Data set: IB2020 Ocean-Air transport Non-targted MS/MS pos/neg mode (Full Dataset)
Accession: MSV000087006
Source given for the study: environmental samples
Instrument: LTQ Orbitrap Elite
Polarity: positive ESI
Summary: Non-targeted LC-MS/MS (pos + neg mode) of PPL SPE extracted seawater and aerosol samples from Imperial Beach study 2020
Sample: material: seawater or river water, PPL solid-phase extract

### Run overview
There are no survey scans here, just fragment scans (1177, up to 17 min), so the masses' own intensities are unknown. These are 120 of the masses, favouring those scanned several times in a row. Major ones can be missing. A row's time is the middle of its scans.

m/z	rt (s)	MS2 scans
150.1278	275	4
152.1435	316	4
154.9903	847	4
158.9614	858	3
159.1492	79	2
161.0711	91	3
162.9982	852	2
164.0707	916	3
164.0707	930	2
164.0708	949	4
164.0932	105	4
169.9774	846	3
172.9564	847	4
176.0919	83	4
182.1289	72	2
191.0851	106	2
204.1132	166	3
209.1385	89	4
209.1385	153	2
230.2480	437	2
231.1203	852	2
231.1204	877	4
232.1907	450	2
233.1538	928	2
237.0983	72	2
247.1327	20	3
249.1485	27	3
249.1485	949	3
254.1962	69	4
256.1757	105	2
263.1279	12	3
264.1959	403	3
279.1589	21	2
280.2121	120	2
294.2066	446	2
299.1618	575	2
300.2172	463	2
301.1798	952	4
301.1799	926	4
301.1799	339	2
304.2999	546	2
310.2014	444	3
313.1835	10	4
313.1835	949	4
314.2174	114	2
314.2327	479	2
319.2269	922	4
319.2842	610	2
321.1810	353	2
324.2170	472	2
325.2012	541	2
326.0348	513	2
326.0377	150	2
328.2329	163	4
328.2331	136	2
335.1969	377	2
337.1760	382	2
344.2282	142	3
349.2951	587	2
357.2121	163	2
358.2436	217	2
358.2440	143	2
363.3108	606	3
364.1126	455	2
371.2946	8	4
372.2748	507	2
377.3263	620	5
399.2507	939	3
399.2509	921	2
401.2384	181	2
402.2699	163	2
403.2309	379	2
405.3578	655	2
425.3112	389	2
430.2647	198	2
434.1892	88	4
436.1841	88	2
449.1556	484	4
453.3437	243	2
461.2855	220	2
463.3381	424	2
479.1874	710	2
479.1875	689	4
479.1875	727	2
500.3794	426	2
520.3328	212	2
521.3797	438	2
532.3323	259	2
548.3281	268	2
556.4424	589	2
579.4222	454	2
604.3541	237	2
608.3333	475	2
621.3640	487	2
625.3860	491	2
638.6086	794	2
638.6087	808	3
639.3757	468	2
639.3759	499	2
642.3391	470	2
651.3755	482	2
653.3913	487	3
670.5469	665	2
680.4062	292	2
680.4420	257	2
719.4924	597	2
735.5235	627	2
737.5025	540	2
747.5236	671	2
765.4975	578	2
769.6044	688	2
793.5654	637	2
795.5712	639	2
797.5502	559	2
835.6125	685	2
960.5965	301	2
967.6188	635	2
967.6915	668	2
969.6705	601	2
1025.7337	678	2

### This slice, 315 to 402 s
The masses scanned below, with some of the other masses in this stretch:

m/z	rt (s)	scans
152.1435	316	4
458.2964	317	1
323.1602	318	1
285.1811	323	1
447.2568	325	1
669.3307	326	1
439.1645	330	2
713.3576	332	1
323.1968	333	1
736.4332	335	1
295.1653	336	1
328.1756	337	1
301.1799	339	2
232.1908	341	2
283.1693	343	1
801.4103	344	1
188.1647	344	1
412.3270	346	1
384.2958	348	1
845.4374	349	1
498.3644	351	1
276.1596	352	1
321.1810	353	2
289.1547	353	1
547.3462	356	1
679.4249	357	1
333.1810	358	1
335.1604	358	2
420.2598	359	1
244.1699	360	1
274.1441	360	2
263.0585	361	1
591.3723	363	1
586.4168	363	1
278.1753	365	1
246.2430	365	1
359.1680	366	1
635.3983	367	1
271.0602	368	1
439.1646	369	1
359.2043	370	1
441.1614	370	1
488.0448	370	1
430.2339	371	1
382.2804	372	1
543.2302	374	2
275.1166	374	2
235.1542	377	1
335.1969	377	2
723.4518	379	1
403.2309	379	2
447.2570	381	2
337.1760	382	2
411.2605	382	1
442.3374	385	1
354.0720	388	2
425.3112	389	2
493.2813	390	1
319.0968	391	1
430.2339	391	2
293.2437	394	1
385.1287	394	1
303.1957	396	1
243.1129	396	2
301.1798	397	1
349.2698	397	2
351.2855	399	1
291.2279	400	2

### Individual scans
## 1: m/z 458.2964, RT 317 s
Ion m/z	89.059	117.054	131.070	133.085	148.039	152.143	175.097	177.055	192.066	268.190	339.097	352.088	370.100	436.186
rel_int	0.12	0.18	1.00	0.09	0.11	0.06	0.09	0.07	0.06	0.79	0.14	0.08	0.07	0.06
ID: Best ion formula, uncertain: C20H44NO10+. (p = 0.51).
Annotated peaks: 177.055 = C10H9O3+ | 175.097 = C8H15O4+ | 152.143 = C10H18N+ | 133.085 = C6H13O3+ | 131.070 = C6H11O3+ | 117.054 = C5H9O3+ | 89.059 = C4H9O2+

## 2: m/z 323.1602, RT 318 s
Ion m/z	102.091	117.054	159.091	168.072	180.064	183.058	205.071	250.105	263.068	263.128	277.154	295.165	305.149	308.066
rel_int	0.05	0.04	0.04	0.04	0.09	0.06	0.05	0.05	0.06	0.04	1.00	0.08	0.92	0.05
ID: Ion C16H23N2O5+, likely [M+H]+ of C16H22N2O5; structure open. (p = 0.84).
Annotated peaks: 305.149 = C16H21N2O4+ | 295.165 = C15H23N2O4+ | 277.154 = C15H21N2O3+ | 180.064 = C9H10NO3+ | 117.054 = C5H9O3+ | 102.091 = C5H12NO+

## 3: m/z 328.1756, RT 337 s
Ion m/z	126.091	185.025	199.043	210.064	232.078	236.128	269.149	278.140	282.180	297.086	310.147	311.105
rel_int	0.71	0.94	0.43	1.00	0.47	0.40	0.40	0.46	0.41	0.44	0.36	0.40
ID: Best ion formula, uncertain: C16H26NO6+. A better scan would help confirm this.

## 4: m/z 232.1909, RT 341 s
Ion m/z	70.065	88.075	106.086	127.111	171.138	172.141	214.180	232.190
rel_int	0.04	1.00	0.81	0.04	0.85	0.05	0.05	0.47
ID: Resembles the [M+H]+ spectrum of Lauryl diethanolamide (CCCCCCCCCCCC(=O)N(CCO)CCO, m/z 288.2533); the precursor differs by -C4H8. Formula C12H25NO3, [M+H]+. Suggests C4H8 fewer (shorter chain). The scaffold is a hypothesis.
Annotated peaks: 232.190 = precursor | 214.180 = C12H24NO2+ | 171.138 = C10H19O2+ | 127.111 = C8H15O+ | 106.086 = C4H12NO2+ | 88.075 = C4H10NO+ | 70.065 = C4H8N+

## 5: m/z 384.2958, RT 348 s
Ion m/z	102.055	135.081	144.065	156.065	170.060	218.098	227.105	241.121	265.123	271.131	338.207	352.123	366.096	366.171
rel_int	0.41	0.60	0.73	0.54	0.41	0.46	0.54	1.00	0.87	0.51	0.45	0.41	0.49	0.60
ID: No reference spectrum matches. No confident formula. Small ions: 156.065 C7H10NO3+, 144.065 C6H10NO3+, 102.055 C4H8NO2+.

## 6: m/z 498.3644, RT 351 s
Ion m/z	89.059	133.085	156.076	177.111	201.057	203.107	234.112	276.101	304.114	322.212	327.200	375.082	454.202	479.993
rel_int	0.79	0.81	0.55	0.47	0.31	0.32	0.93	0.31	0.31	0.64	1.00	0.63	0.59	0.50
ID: Best ion formula, uncertain: C24H52NO9+. The call may need more than this one scan.

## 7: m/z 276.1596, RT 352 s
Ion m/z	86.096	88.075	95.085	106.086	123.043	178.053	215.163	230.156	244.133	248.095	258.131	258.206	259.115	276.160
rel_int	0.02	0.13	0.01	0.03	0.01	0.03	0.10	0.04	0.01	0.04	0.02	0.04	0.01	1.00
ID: Ion C16H22NO3+, likely [M+H]+ of C16H21NO3; structure open.

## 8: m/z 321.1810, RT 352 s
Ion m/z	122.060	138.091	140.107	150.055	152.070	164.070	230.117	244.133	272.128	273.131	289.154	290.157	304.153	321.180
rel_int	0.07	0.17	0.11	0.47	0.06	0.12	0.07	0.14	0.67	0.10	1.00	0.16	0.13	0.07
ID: Ion C17H25N2O4+, likely [M+H]+ of C17H24N2O4; structure open. (p = 0.86).
Annotated peaks: 321.180 = precursor | 304.153 = C17H22NO4+ | 289.154 = C16H21N2O3+ | 272.128 = C16H18NO3+ | 244.133 = C15H18NO2+ | 230.117 = C14H16NO2+ | 164.070 = C9H10NO2+ | 152.070 = C8H10NO2+ | 150.055 = C8H8NO2+ | 140.107 = C8H14NO+ | 138.091 = C8H12NO+ | 122.060 = C7H8NO+

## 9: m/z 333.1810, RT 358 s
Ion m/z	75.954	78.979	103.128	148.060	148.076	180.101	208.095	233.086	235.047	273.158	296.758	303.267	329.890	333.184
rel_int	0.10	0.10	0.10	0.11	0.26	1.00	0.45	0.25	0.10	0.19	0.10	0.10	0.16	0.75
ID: Ion C18H25N2O4+, likely [M+H]+ of C18H24N2O4; structure open. (p = 0.75).
Annotated peaks: 273.158 = C16H21N2O2+ | 180.101 = C10H14NO2+ | 148.076 = C9H10NO+ | 148.060 = C5H10NO4+

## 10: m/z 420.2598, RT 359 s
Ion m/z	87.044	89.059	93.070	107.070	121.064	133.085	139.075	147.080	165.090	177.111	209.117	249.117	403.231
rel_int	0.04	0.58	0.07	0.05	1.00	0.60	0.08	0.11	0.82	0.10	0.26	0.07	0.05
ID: Likely OCCOCCOCCOCCOCCOCCOCCOc1ccccc1 (C20H34O8, [M+NH4]+). (p = 0.78). Class: Phenol ethers.
Annotated peaks: 403.231 = C20H35O8+ | 209.117 = C12H17O3+ (piece *CCOCCOCCOc1ccccc1) | 177.111 = C8H17O4+ (piece *CCOCCOCCOCCO) | 165.090 = C10H13O2+ (piece *CCOCCOc1ccccc1) | 147.080 = C10H11O+ | 139.075 = C8H11O2+ (piece *OCCOc1ccccc1) | 133.085 = C6H13O3+ (piece *CCOCCOCCO) | 121.064 = C8H9O+ (piece *CCOc1ccccc1) | 107.070 = C4H11O3+ (piece *OCCOCCO) | 93.070 = C7H9+ | 89.059 = C4H9O2+ (piece *CCOCCO) | 87.044 = C4H7O2+
Ranked candidates for C20H34O8 [M+NH4]+: 0.78 OCCOCCOCCOCCOCCOCCOCCOc1ccccc1 | 0.22 something else

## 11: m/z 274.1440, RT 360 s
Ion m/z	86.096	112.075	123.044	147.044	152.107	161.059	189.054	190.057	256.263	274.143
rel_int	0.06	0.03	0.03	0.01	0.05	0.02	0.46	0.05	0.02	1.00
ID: [M+H]+ of C16H19NO3; best candidate, uncertain: O=C(C=CC=Cc1ccc(O)c(O)c1)N1CCCCC1. (p = 0.66).
Annotated peaks: 274.143 = precursor | 189.054 = C11H9O3+ | 161.059 = C10H9O2+ | 152.107 = C9H14NO+ | 123.044 = C7H7O2+ | 112.075 = C6H10NO+ | 86.096 = C5H12N+
Ranked candidates for C16H19NO3 [M+H]+: 0.66 O=C(C=CC=Cc1ccc(O)c(O)c1)N1CCCCC1 | 0.34 something else

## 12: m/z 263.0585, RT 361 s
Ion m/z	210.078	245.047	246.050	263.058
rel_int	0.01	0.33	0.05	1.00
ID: C13H11ClN2O2, seen as [M+H]+; assigned to Clonixin, Cc1c(Cl)cccc1Nc1ncccc1C(=O)O. (p = 0.94).
Annotated peaks: 263.058 = precursor | 245.047 = C13H10ClN2O+
Ranked candidates for C13H11ClN2O2 [M+H]+: 0.94 Clonixin, Cc1c(Cl)cccc1Nc1ncccc1C(=O)O | 0.06 something else

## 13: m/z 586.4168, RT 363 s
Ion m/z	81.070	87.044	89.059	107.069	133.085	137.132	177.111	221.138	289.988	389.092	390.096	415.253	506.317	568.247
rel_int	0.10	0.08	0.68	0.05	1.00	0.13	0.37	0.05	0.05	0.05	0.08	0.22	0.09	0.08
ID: Best ion formula, uncertain: C28H60NO11+. This ion alone may not settle the call. (p = 0.67).
Annotated peaks: 221.138 = C10H21O5+ | 177.111 = C8H17O4+ | 137.132 = C10H17+ | 133.085 = C6H13O3+ | 107.069 = C4H11O3+ | 89.059 = C4H9O2+ | 87.044 = C4H7O2+ | 81.070 = C6H9+

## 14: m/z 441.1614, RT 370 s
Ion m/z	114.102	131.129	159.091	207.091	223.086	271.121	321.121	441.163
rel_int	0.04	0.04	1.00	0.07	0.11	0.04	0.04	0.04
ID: Ion C22H24ClN6O2+, likely [M+H]+ of C22H23ClN6O2; structure open. The selected precursor is its M+2 isotope peak. (p = 0.82)

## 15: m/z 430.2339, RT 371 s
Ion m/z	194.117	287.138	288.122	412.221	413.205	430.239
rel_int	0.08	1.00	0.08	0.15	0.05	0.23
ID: Ion formula C23H32N3O5+; adduct and structure open. (p = 1.00).
Annotated peaks: 413.205 = C23H29N2O5+ | 412.221 = C23H30N3O4+ | 288.122 = C16H18NO4+ | 287.138 = C16H19N2O3+ | 194.117 = C11H16NO2+

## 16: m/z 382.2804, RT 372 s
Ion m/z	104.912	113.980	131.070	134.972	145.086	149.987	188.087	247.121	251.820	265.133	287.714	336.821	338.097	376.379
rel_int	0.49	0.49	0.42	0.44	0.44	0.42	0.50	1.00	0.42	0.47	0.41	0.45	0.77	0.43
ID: Ion formula C18H40NO7+; adduct and structure open. A better scan would help confirm this.

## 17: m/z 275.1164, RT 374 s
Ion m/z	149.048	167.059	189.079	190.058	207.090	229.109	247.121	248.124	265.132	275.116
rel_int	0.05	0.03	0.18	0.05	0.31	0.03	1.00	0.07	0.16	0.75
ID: Probably not a sample metabolite as such: calcium adduct ion, CaC11H23O5+. (p = 0.71)

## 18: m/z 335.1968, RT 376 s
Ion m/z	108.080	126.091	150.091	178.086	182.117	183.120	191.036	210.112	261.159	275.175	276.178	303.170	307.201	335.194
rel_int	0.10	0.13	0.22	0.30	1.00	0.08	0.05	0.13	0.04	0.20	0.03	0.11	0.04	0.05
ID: Ion C18H27N2O4+, likely [M+H]+ of C18H26N2O4; structure open. (p = 0.85).
Annotated peaks: 335.194 = precursor | 303.170 = C17H23N2O3+ | 275.175 = C16H23N2O2+ | 210.112 = C11H16NO3+ | 182.117 = C10H16NO2+ | 178.086 = C10H12NO2+ | 150.091 = C9H12NO+ | 126.091 = C7H12NO+ | 108.080 = C7H10N+

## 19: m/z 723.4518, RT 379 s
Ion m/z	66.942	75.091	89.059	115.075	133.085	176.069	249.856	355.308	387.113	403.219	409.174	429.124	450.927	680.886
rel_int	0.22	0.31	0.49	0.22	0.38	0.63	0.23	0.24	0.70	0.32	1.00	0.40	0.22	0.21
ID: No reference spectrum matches. No confident formula. Small ions: 133.085 C6H13O3+, 115.075 C6H11O2+, 89.059 C4H9O2+, 75.091 C3H11N2+.

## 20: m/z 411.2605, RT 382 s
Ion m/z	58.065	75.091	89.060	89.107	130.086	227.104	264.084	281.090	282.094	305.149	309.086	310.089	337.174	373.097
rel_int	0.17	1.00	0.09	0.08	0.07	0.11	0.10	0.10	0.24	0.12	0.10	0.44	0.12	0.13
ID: Best ion formula, uncertain: C20H35N4O5+. (p = 0.51).
Annotated peaks: 337.174 = C17H25N2O5+ | 130.086 = C6H12NO2+ | 89.107 = C4H13N2+ | 75.091 = C3H11N2+ | 58.065 = C3H8N+

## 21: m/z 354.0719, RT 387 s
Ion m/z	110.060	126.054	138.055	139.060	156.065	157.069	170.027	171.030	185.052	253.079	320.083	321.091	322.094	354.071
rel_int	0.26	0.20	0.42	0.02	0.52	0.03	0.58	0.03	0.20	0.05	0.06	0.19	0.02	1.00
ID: [M+H]+ of C15H13F2N3O3S. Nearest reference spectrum 4'-O-Demethyl pantoprazole sulfide, COc1c(CSc2nc3ccc(OC(F)F)cc3[nH]2)[nH]ccc1=O; the fit is partial, so an isomer is as likely.
Annotated peaks: 354.071 = precursor | 321.091 = C15H13F2N3O3+• | 320.083 = C15H12F2N3O3+ | 185.052 = C8H7F2N2O+ | 126.054 = C6H8NO2+ | 110.060 = C6H8NO+

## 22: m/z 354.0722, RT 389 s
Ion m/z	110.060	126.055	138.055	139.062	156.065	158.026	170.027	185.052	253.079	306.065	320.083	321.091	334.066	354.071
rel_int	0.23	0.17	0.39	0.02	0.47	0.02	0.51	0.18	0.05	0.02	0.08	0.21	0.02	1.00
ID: [M+H]+ of C15H13F2N3O3S. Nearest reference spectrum 4'-O-Demethyl pantoprazole sulfide, O=c1cc[nH]c(CSc2nc3ccc(OC(F)F)cc3[nH]2)c1OC; the fit is partial, so an isomer is as likely.
Annotated peaks: 354.071 = precursor | 321.091 = C15H13F2N3O3+• | 320.083 = C15H12F2N3O3+ | 185.052 = C8H7F2N2O+ | 126.055 = C6H8NO2+ | 110.060 = C6H8NO+

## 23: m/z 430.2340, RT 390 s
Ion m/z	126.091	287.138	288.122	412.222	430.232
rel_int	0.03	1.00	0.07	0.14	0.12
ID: Ion formula C23H32N3O5+; adduct and structure open. (p = 1.00).
Annotated peaks: 430.232 = precursor | 412.222 = C23H30N3O4+ | 288.122 = C16H18NO4+ | 287.138 = C16H19N2O3+

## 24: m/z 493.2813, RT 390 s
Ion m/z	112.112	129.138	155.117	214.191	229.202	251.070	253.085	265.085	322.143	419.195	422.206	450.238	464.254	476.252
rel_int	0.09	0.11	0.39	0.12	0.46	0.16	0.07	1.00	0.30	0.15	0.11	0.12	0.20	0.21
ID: Ion C28H37N4O4+, likely [M+H]+ of C28H36N4O4; structure open. (p = 0.90).
Annotated peaks: 476.252 = C28H34N3O4+ | 450.238 = C26H32N3O4+ | 422.206 = C24H28N3O4+ | 419.195 = C25H27N2O4+ | 322.143 = C20H20NO3+ | 265.085 = C17H13O3+ | 253.085 = C16H13O3+ | 229.202 = C11H25N4O+ | 214.191 = C11H24N3O+ | 155.117 = C8H15N2O+ | 129.138 = C7H17N2+ | 112.112 = C7H14N+
Ranked candidates for C28H36N4O4 [M+H]+: 0.27 O=C1C2c3cc(ccc3OC2c2ccc(O)cc2)C2CC(O)=NCCCN1CCCCNCCCN2 | 0.15 O=C1CC2NCCCNCCCCN(CCCN1)C(=O)C=Cc1ccc(O)c(c1)Oc1ccc2cc1 | 0.14 O=C1CC2NCCCNCCCCN(CCCN1)C(=O)C1c3c(cccc32)OC1c1ccc(O)cc1 | 0.44 something else

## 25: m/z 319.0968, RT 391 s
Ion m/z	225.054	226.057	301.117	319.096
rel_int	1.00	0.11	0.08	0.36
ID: [M+H]+ of C20H14O4; best candidate, uncertain: Phenolphthalein, O=C1OC(c2ccc(O)cc2)(c2ccc(O)cc2)c2ccccc21. (p = 0.55).
Annotated peaks: 319.096 = precursor | 225.054 = C14H9O3+
Ranked candidates for C20H14O4 [M+H]+: 0.55 Phenolphthalein, O=C1OC(c2ccc(O)cc2)(c2ccc(O)cc2)c2ccccc21 | 0.04 Diphenyl-phthalate, O=C(Oc1ccccc1)c1ccccc1C(=O)Oc1ccccc1 | 0.41 something else

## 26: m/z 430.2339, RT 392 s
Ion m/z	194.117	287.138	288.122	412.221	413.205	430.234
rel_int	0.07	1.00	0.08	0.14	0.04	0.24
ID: Ion formula C23H32N3O5+; adduct and structure open. (p = 1.00).
Annotated peaks: 430.234 = precursor | 412.221 = C23H30N3O4+ | 288.122 = C16H18NO4+ | 287.138 = C16H19N2O3+ | 194.117 = C11H16NO2+

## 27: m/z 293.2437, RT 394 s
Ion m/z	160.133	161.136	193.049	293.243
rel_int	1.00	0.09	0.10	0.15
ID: [M+H]+ of C14H32N2O4: Edetol, CC(O)CN(CCN(CC(C)O)CC(C)O)CC(C)O, or an isomer much like it. (p = 0.94). Class: Organonitrogen compounds.
Annotated peaks: 293.243 = precursor | 160.133 = C8H18NO2+
Ranked candidates for C14H32N2O4 [M+H]+: 0.46 Edetol, CC(O)CN(CCN(CC(C)O)CC(C)O)CC(C)O | 0.54 something else

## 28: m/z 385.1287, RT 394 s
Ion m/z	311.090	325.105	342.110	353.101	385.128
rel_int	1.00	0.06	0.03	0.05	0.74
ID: Ion C21H21O7+, likely [M+H]+ of C21H20O7; structure open. (p = 0.96).
Annotated peaks: 385.128 = precursor | 353.101 = C20H17O6+ | 325.105 = C19H17O5+ | 311.090 = C18H15O5+

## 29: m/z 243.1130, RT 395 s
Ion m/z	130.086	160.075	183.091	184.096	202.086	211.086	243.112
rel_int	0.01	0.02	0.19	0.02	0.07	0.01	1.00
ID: Ion formula C14H15N2O2+; adduct and structure open. (p = 1.00).
Annotated peaks: 243.112 = precursor | 211.086 = C13H11N2O+ | 202.086 = C12H12NO2+ | 183.091 = C12H11N2+ | 160.075 = C10H10NO+

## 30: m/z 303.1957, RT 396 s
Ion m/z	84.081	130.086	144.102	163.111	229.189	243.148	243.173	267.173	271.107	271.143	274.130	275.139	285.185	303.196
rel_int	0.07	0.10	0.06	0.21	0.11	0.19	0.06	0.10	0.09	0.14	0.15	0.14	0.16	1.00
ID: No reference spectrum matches. No confident formula. Losses from the precursor: H2O to 285.185, 2 H2O to 267.173, C2H4O2 to 243.173. Small ions: 163.111 C11H15O+, 84.081 C5H10N+.

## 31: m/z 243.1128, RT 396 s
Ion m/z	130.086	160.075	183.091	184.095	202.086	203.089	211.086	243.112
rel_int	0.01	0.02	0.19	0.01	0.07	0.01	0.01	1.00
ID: Ion formula C14H15N2O2+; adduct and structure open. (p = 1.00).
Annotated peaks: 243.112 = precursor | 211.086 = C13H11N2O+ | 202.086 = C12H12NO2+ | 183.091 = C12H11N2+ | 160.075 = C10H10NO+

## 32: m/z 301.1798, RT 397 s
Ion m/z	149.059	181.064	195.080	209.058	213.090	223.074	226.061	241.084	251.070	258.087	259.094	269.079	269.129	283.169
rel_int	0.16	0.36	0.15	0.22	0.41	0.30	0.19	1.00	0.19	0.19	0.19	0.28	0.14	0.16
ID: Ion formula C19H25O3+; adduct and structure open.

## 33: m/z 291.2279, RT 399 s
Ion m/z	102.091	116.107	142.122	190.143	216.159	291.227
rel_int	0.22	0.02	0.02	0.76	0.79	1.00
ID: Ion C14H31N2O4+, likely [M+H]+ of C14H30N2O4; structure open. (p = 0.90).
Annotated peaks: 291.227 = precursor | 216.159 = C11H22NO3+ | 190.143 = C9H20NO3+ | 102.091 = C5H12NO+

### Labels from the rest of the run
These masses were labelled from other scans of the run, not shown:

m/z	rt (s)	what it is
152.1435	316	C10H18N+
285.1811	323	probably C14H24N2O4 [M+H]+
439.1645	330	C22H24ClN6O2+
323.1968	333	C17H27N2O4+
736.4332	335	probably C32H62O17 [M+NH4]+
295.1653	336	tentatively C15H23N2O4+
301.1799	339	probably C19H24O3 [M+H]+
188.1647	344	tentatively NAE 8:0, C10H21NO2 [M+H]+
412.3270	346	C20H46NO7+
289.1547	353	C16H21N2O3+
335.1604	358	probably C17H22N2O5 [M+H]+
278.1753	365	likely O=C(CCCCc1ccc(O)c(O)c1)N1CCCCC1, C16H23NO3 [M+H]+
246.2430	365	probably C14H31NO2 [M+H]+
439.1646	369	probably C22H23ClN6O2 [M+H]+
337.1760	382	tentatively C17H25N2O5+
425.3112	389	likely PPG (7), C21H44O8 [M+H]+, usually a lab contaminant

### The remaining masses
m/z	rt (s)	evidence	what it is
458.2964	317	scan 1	tentatively C20H44NO10+
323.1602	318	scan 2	probably C16H22N2O5 [M+H]+
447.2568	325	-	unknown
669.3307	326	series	probably a PEG-type polymer or detergent, one of a series with steps of C2H4O
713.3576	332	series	probably a PEG-type polymer or detergent, one of a series with steps of C2H4O
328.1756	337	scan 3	tentatively C16H26NO6+
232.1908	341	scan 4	probably C12H25NO3 [M+H]+
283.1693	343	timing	probably [M+H-H2O]+ of the molecule that gives 301.1799 (C19H24O3)
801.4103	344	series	probably a PEG-type polymer or detergent, one of a series with steps of C2H4O
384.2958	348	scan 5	unknown
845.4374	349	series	probably a PEG-type polymer or detergent, one of a series with steps of C2H4O
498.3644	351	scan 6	tentatively C24H52NO9+
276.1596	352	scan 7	probably C16H21NO3 [M+H]+
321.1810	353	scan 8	probably C17H24N2O4 [M+H]+
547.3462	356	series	probably a PEG-type polymer or detergent, one of a series with steps of C2H4O
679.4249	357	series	probably a PEG-type polymer or detergent, one of a series with steps of C2H4O
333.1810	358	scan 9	probably C18H24N2O4 [M+H]+
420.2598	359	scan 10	likely OCCOCCOCCOCCOCCOCCOCCOc1ccccc1, C20H34O8 [M+NH4]+, usually a lab contaminant
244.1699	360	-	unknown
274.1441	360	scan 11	tentatively O=C(C=CC=Cc1ccc(O)c(O)c1)N1CCCCC1, C16H19NO3 [M+H]+
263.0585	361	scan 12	Clonixin, C13H11ClN2O2 [M+H]+
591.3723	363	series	probably a PEG-type polymer or detergent, one of a series with steps of C2H4O
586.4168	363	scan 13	tentatively C28H60NO11+
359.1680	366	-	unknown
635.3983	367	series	probably a PEG-type polymer or detergent, one of a series with steps of C2H4O
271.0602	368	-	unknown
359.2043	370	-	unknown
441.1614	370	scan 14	perhaps an isotope peak of C22H24ClN6O2+
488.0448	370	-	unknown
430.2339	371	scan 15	C23H32N3O5+
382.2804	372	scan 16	probably C18H40NO7+
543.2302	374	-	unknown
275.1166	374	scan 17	probably a calcium adduct ion
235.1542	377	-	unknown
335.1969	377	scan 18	probably C18H26N2O4 [M+H]+
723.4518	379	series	probably a PEG-type polymer or detergent, one of a series with steps of C2H4O
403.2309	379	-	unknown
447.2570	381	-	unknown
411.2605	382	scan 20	tentatively C20H35N4O5+
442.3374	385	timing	probably [M+NH4]+ of the molecule that gives 425.3112 (likely PPG (7)), usually a lab contaminant
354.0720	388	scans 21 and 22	tentatively 4'-O-Demethyl pantoprazole sulfide or an isomer, C15H13F2N3O3S [M+H]+
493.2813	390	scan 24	probably C28H36N4O4 [M+H]+
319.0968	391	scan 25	tentatively Phenolphthalein, C20H14O4 [M+H]+, usually a lab contaminant
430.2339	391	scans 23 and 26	C23H32N3O5+
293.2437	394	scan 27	Edetol or an isomer, C14H32N2O4 [M+H]+, usually a lab contaminant
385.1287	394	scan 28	probably C21H20O7 [M+H]+
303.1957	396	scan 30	unknown
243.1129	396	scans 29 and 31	C14H15N2O2+
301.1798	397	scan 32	probably C19H25O3+
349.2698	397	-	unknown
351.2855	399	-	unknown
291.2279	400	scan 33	probably C14H30N2O4 [M+H]+

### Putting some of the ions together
- At 339 s, 2 masses probably come from one molecule, C19H24O3: 301.1799 [M+H]+ and 283.1693 [M+H-H2O]+.
- At 389 s, 2 masses probably come from one molecule, likely PPG (7) (C21H44O8), usually a lab contaminant: 425.3112 [M+H]+ and 442.3374 [M+NH4]+.